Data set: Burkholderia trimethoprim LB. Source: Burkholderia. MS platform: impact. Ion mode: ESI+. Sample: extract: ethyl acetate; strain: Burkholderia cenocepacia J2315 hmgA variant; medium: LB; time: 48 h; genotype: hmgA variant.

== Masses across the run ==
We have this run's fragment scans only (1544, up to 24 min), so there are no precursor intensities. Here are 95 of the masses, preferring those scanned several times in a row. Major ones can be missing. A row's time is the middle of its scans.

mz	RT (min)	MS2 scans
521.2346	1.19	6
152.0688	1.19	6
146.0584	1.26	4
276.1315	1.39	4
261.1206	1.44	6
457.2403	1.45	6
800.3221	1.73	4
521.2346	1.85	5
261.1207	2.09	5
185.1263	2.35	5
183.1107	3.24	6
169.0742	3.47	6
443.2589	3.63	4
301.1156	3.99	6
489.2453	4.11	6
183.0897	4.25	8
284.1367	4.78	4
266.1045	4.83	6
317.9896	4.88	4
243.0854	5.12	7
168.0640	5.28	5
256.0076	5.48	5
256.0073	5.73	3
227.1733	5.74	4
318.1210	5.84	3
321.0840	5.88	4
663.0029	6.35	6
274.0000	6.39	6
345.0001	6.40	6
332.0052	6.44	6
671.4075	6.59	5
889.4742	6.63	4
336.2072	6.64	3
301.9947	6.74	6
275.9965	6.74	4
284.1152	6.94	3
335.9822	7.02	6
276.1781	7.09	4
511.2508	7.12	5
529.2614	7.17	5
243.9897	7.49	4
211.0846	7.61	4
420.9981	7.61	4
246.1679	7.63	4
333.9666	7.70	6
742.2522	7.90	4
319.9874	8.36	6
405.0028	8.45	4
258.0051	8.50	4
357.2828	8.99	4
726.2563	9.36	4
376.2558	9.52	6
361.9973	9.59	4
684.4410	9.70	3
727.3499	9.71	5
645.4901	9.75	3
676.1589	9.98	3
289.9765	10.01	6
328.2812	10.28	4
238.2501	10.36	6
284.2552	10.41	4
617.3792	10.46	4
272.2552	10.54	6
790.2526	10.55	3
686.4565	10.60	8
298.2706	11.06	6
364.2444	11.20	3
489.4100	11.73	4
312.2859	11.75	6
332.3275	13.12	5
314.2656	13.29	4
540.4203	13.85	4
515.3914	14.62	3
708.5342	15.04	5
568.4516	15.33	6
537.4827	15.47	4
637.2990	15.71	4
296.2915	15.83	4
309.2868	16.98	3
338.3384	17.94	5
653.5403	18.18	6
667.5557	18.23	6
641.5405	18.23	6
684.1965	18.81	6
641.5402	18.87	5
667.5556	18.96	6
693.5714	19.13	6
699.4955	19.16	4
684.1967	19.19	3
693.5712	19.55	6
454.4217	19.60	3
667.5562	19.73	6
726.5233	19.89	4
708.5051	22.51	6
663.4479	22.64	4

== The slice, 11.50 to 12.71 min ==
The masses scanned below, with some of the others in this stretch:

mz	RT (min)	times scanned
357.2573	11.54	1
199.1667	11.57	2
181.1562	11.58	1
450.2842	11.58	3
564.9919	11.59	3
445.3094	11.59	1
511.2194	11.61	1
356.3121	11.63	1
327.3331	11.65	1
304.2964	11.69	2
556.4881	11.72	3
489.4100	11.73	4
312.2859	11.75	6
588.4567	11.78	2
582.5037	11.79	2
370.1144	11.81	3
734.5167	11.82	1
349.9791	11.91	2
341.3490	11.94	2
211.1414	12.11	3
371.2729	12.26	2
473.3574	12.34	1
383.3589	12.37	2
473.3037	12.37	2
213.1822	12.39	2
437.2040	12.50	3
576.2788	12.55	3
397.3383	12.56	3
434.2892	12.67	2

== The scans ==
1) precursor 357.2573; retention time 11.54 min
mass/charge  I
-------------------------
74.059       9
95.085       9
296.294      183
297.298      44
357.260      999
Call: Composition C18H38NaO5+; not identified further. This ion alone may not settle the call.

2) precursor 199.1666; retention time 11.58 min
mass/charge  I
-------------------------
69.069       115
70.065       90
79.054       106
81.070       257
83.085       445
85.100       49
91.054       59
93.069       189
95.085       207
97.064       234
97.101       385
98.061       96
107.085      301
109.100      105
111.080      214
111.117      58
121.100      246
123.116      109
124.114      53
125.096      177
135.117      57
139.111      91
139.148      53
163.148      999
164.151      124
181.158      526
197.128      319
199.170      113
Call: Likely 5-Dodecanolide, CCCCCCCC1CCCC(=O)O1 (C12H22O2, [M+H]+). Class: Lactones.
Possible structures for C12H22O2 [M+H]+ (probability): 71% 5-Dodecanolide, CCCCCCCC1CCCC(=O)O1 | 5% gamma-Dodecalactone, CCCCCCCCC1CCC(=O)O1 | 5% 7-Hexyloxepan-2-one, CCCCCCC1CCCCC(=O)O1 | 19% something else
Annotated peaks: 69.069: C5H9+ | 79.054: C6H7+ | 81.070: C6H9+ | 83.085: C6H11+ | 85.100: C6H13+ | 91.054: C7H7+ | 93.069: C7H9+ | 95.085: C7H11+ | 97.064: C6H9O+ | 97.101: C7H13+ | 107.085: C8H11+ | 109.100: C8H13+ (C4H10O2 lost) | 111.080: C7H11O+ (C5H12O lost) | 111.117: C8H15+ (C4H8O2 lost) | 121.100: C9H13+ | 123.116: C9H15+ (C3H8O2 lost) | 125.096: C8H13O+ (C4H10O lost) | 135.117: C10H15+ | 139.111: C9H15O+ (C3H8O lost) | 139.148: C10H19+ (C2H4O2 lost) | 163.148: C12H19+ (2 H2O lost) | 181.158: C12H21O+ (H2O lost) | 199.170: precursor

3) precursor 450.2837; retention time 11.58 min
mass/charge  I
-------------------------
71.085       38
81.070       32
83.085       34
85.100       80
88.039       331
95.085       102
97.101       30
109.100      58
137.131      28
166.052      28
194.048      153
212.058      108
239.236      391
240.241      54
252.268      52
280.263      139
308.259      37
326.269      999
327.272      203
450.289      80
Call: Tentative composition C22H44NO6S+.
Annotated peaks: 85.100: C6H13+ | 88.039: C3H6NO2+ | 95.085: C7H11+ | 109.100: C8H13+ | 194.048: C6H12NO4S+ | 212.058: C6H14NO5S+ | 239.236: C16H31O+ | 252.268: C17H34N+ | 280.263: C18H34NO+ | 326.269: C19H36NO3+ | 450.289: precursor

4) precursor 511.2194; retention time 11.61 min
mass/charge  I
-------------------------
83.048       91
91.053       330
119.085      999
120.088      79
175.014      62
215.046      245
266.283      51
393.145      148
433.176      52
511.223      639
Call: Tentative composition C29H36O6P+.
Possible structures for C29H35O6P [M+H]+ (probability): 10% CC(C)(c1ccccc1)c1ccc(OP2(=O)OCC(CO)(CO)CO2)c(C(C)(C)c2ccccc2)c1 (in silico) | 90% something else
Annotated peaks: 83.048: C5H7O+ | 91.053: C7H7+ | 119.085: C9H11+ | 175.014: C6H8O4P+ | 215.046: C9H12O4P+ | 393.145: C20H26O6P+ | 433.176: C23H30O6P+ (C6H6 lost) | 511.223: precursor

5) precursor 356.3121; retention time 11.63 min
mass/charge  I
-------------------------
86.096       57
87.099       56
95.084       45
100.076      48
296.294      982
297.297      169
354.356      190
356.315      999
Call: C21H42NO3+; most likely C21H41NO3 as [M+H]+. No structure assigned.
Annotated peaks: 86.096: C5H12N+ | 100.076: C5H10NO+ | 296.294: C19H38NO+ (C2H4O2 lost) | 356.315: precursor

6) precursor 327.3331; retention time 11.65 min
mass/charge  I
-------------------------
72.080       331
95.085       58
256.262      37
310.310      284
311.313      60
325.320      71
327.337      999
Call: Likely palmitoylputrescine, CCCCCCCCCCCCCCCC(=O)NCCCCN or a close isomer (C20H42N2O, [M+H]+). Class: Fatty Acyls.
Annotated peaks: 72.080: C4H10N+ | 95.085: C7H11+ | 310.310: C20H40NO+ (NH3 lost) | 327.337: precursor

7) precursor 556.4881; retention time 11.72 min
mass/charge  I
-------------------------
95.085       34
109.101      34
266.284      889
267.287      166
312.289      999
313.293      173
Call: Tentative composition C33H66NO5+.
Annotated peaks: 266.284: C18H36N+ | 312.289: C19H38NO2+

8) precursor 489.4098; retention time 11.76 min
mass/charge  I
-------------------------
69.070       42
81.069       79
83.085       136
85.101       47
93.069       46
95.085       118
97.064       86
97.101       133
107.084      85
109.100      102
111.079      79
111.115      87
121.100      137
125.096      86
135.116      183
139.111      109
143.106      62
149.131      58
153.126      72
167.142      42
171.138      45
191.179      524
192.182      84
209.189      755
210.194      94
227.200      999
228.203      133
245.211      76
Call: Composition C28H57O6+; not identified further. Class: Fatty Acyls.
Annotated peaks: 69.070: C5H9+ | 81.069: C6H9+ | 83.085: C6H11+ | 85.101: C6H13+ | 93.069: C7H9+ | 95.085: C7H11+ | 97.064: C6H9O+ | 97.101: C7H13+ | 107.084: C8H11+ | 109.100: C8H13+ | 121.100: C9H13+ | 125.096: C8H13O+ | 135.116: C10H15+ | 139.111: C9H15O+ | 143.106: C8H15O2+ | 153.126: C10H17O+ | 167.142: C11H19O+ | 171.138: C10H19O2+ | 191.179: C14H23+ | 209.189: C14H25O+ | 227.200: C14H27O2+ | 245.211: C14H29O3+

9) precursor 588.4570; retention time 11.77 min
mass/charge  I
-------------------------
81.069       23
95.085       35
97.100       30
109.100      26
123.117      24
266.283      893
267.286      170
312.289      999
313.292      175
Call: Candidate ion formulas, none certain: C36H62NO5+ 0.76. Under C36H62NO5+: assigned product ions: 312.289 C19H38NO2+, 266.283 C18H36N+. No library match.

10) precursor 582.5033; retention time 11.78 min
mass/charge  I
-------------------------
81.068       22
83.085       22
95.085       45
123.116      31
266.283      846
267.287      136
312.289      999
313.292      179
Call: Composition C35H68NO5+; not identified further.
Annotated peaks: 95.085: C7H11+ | 266.283: C18H36N+ | 312.289: C19H38NO2+

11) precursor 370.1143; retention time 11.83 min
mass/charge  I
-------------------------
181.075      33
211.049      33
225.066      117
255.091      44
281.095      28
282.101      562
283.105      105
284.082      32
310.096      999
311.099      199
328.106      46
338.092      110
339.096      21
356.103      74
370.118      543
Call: [M+H]+ of C22H15N3O3; a weak lead is COC(=O)c1cc2c([nH]c3ccccc32)c(C(=O)c2c[nH]c3ccccc23)n1 or something close to it.
Possible structures for C22H15N3O3 [M+H]+ (probability): 41% COC(=O)c1cc2c([nH]c3ccccc32)c(C(=O)c2c[nH]c3ccccc23)n1 | 6% COC(=O)c1cc2c([nH]c3ccccc32)c(=O)c(-c2c[nH]c3ccccc23)n1 (in silico) | 53% something else
Annotated peaks: 225.066: C13H9N2O2+ | 255.091: C18H11N2+ | 282.101: C19H12N3+ (C3H4O3 lost) | 310.096: C20H12N3O+ (C2H4O2 lost) | 328.106: C20H14N3O2+ (C2H2O lost) | 338.092: C21H12N3O2+ (CH4O lost) | 356.103: C21H14N3O3+ (CH2 lost) | 370.118: precursor

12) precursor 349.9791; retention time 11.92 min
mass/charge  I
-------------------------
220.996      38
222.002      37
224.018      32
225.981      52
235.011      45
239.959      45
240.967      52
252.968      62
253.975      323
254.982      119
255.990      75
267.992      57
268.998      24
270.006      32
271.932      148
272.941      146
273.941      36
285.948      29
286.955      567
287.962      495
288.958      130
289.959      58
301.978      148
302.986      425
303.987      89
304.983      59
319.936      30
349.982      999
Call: Likely inorganic or metal-containing ion.

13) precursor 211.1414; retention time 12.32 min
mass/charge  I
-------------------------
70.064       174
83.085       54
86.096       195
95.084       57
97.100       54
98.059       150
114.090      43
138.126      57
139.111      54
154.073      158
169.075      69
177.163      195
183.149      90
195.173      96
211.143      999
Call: Likely Cyclo(proline-leucine), CC(C)CC1NC(=O)C2CCCN2C1=O or a close isomer (C11H18N2O2, [M+H]+). Class: Carboxylic acids and derivatives. This scan alone may not settle the call.
Annotated peaks: 70.064: C4H8N+ | 83.085: C6H11+ | 86.096: C5H12N+ | 95.084: C7H11+ | 98.059: C5H8NO+ | 114.090: C6H12NO+ (C5H7NO lost) | 138.126: C9H16N+ (C2H3NO2 lost) | 139.111: C9H15O+ (C2H4N2O lost) | 154.073: C7H10N2O2+• | 183.149: C10H19N2O+ (CO lost) | 211.143: precursor

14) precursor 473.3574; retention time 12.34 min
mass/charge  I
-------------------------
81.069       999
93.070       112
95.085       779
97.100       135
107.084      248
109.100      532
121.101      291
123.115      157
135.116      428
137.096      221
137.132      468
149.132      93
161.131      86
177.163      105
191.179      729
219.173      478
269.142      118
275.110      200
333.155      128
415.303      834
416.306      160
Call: Composition C30H49O4+; not identified further. Class: Prenol lipids.
Annotated peaks: 81.069: C6H9+ | 93.070: C7H9+ | 95.085: C7H11+ | 109.100: C8H13+ | 121.101: C9H13+ | 135.116: C10H15+ | 137.096: C9H13O+ | 137.132: C10H17+ | 149.132: C11H17+ | 161.131: C12H17+ | 177.163: C13H21+ | 191.179: C14H23+ | 219.173: C15H23O+

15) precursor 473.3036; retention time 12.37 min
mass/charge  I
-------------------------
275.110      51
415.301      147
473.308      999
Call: Tentative composition C23H46NaO8+.
Annotated peaks: 275.110: C10H20NaO7+ | 415.301: C21H44NaO6+ (C2H2O2 lost) | 473.308: precursor

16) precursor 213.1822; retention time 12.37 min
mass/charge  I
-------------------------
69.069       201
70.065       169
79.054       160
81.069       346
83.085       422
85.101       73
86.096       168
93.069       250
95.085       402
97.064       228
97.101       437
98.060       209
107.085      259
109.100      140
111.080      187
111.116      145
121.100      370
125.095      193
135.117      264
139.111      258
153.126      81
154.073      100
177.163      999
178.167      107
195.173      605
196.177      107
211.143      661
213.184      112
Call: Losses from the precursor: H2O to 195.173, 2 H2O to 177.163. Small ions: 111.116 C8H15+. No confident formula. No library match.

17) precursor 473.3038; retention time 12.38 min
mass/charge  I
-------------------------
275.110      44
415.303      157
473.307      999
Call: Tentative composition C23H46NaO8+.
Annotated peaks: 275.110: C10H20NaO7+ | 473.307: precursor

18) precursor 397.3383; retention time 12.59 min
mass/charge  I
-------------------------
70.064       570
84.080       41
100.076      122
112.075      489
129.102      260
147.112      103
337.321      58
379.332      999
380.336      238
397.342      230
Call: C23H45N2O3+; most likely C23H44N2O3 as [M+H]+. No structure assigned.
Annotated peaks: 70.064: C4H8N+ | 84.080: C5H10N+ | 100.076: C5H10NO+ | 112.075: C6H10NO+ | 129.102: C6H13N2O+ | 147.112: C6H15N2O2+ | 337.321: C21H41N2O+ (C2H4O2 lost) | 379.332: C23H43N2O2+ (H2O lost) | 397.342: precursor

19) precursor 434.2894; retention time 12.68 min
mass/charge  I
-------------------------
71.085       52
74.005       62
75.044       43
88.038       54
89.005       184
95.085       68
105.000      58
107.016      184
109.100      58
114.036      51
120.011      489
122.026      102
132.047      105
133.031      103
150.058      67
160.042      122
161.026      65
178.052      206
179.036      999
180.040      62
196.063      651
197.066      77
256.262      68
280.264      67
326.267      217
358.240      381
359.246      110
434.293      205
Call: [M+H]+ of C22H43NO5S; a weak lead is CCCCCCCCCCCCCCCC(=O)NC(CSCC(O)CO)C(=O)O or something close to it. Class: Carboxylic acids and derivatives.
Annotated peaks: 71.085: C5H11+ | 74.005: C2H4NS+ | 75.044: C3H7O2+ | 88.038: C3H6NO2+ | 89.005: C3H5OS+ | 95.085: C7H11+ | 105.000: C3H5O2S+ | 107.016: C3H7O2S+ | 109.100: C8H13+ | 120.011: C3H6NO2S+ | 122.026: C3H8NO2S+ | 132.047: C5H10NOS+ | 133.031: C5H9O2S+ | 150.058: C5H12NO2S+ | 160.042: C6H10NO2S+ | 161.026: C6H9O3S+ | 178.052: C6H12NO3S+ | 179.036: C6H11O4S+ | 196.063: C6H14NO4S+ | 256.262: C16H34NO+ | 326.267: C19H36NO3+ | 358.240: C19H36NO3S+ (C3H8O2 lost) | 434.293: precursor

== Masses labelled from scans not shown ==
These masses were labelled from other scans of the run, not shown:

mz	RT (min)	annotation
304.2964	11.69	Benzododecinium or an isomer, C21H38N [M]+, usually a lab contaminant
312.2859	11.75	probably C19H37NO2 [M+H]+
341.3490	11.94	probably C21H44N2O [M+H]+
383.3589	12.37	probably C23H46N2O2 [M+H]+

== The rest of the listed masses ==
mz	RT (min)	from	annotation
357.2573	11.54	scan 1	probably C18H38NaO5+
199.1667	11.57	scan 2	likely 5-Dodecanolide, C12H22O2 [M+H]+
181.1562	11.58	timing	probably [M+H-H2O]+ of the molecule that gives 199.1667 (likely 5-Dodecanolide)
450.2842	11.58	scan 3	tentatively C22H44NO6S+
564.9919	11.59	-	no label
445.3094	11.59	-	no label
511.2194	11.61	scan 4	tentatively C29H36O6P+
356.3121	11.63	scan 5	probably C21H41NO3 [M+H]+
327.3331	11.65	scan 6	likely palmitoylputrescine or an isomer, C20H42N2O [M+H]+
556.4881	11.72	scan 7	tentatively C33H66NO5+
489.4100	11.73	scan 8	C28H57O6+
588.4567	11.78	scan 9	no label
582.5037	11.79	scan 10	C35H68NO5+
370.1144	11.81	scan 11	tentatively COC(=O)c1cc2c([nH]c3ccccc32)c(C(=O)c2c[nH]c3ccccc23)n1 or an isomer, C22H15N3O3 [M+H]+
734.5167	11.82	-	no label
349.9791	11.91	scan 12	probably an inorganic or metal-containing ion
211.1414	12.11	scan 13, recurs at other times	likely Cyclo(proline-leucine) or an isomer, C11H18N2O2 [M+H]+ (perhaps background, or a peak's tail)
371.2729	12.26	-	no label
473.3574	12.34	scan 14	C30H49O4+
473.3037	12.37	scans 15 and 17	tentatively C23H46NaO8+
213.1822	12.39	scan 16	no label
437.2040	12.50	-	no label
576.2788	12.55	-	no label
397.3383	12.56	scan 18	probably C23H44N2O3 [M+H]+
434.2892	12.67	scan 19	tentatively CCCCCCCCCCCCCCCC(=O)NC(CSCC(O)CO)C(=O)O or an isomer, C22H43NO5S [M+H]+

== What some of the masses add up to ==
- At 11.57 min, 2 masses probably come from one molecule, likely 5-Dodecanolide (C12H22O2): 199.1667 [M+H]+ and 181.1562 [M+H-H2O]+.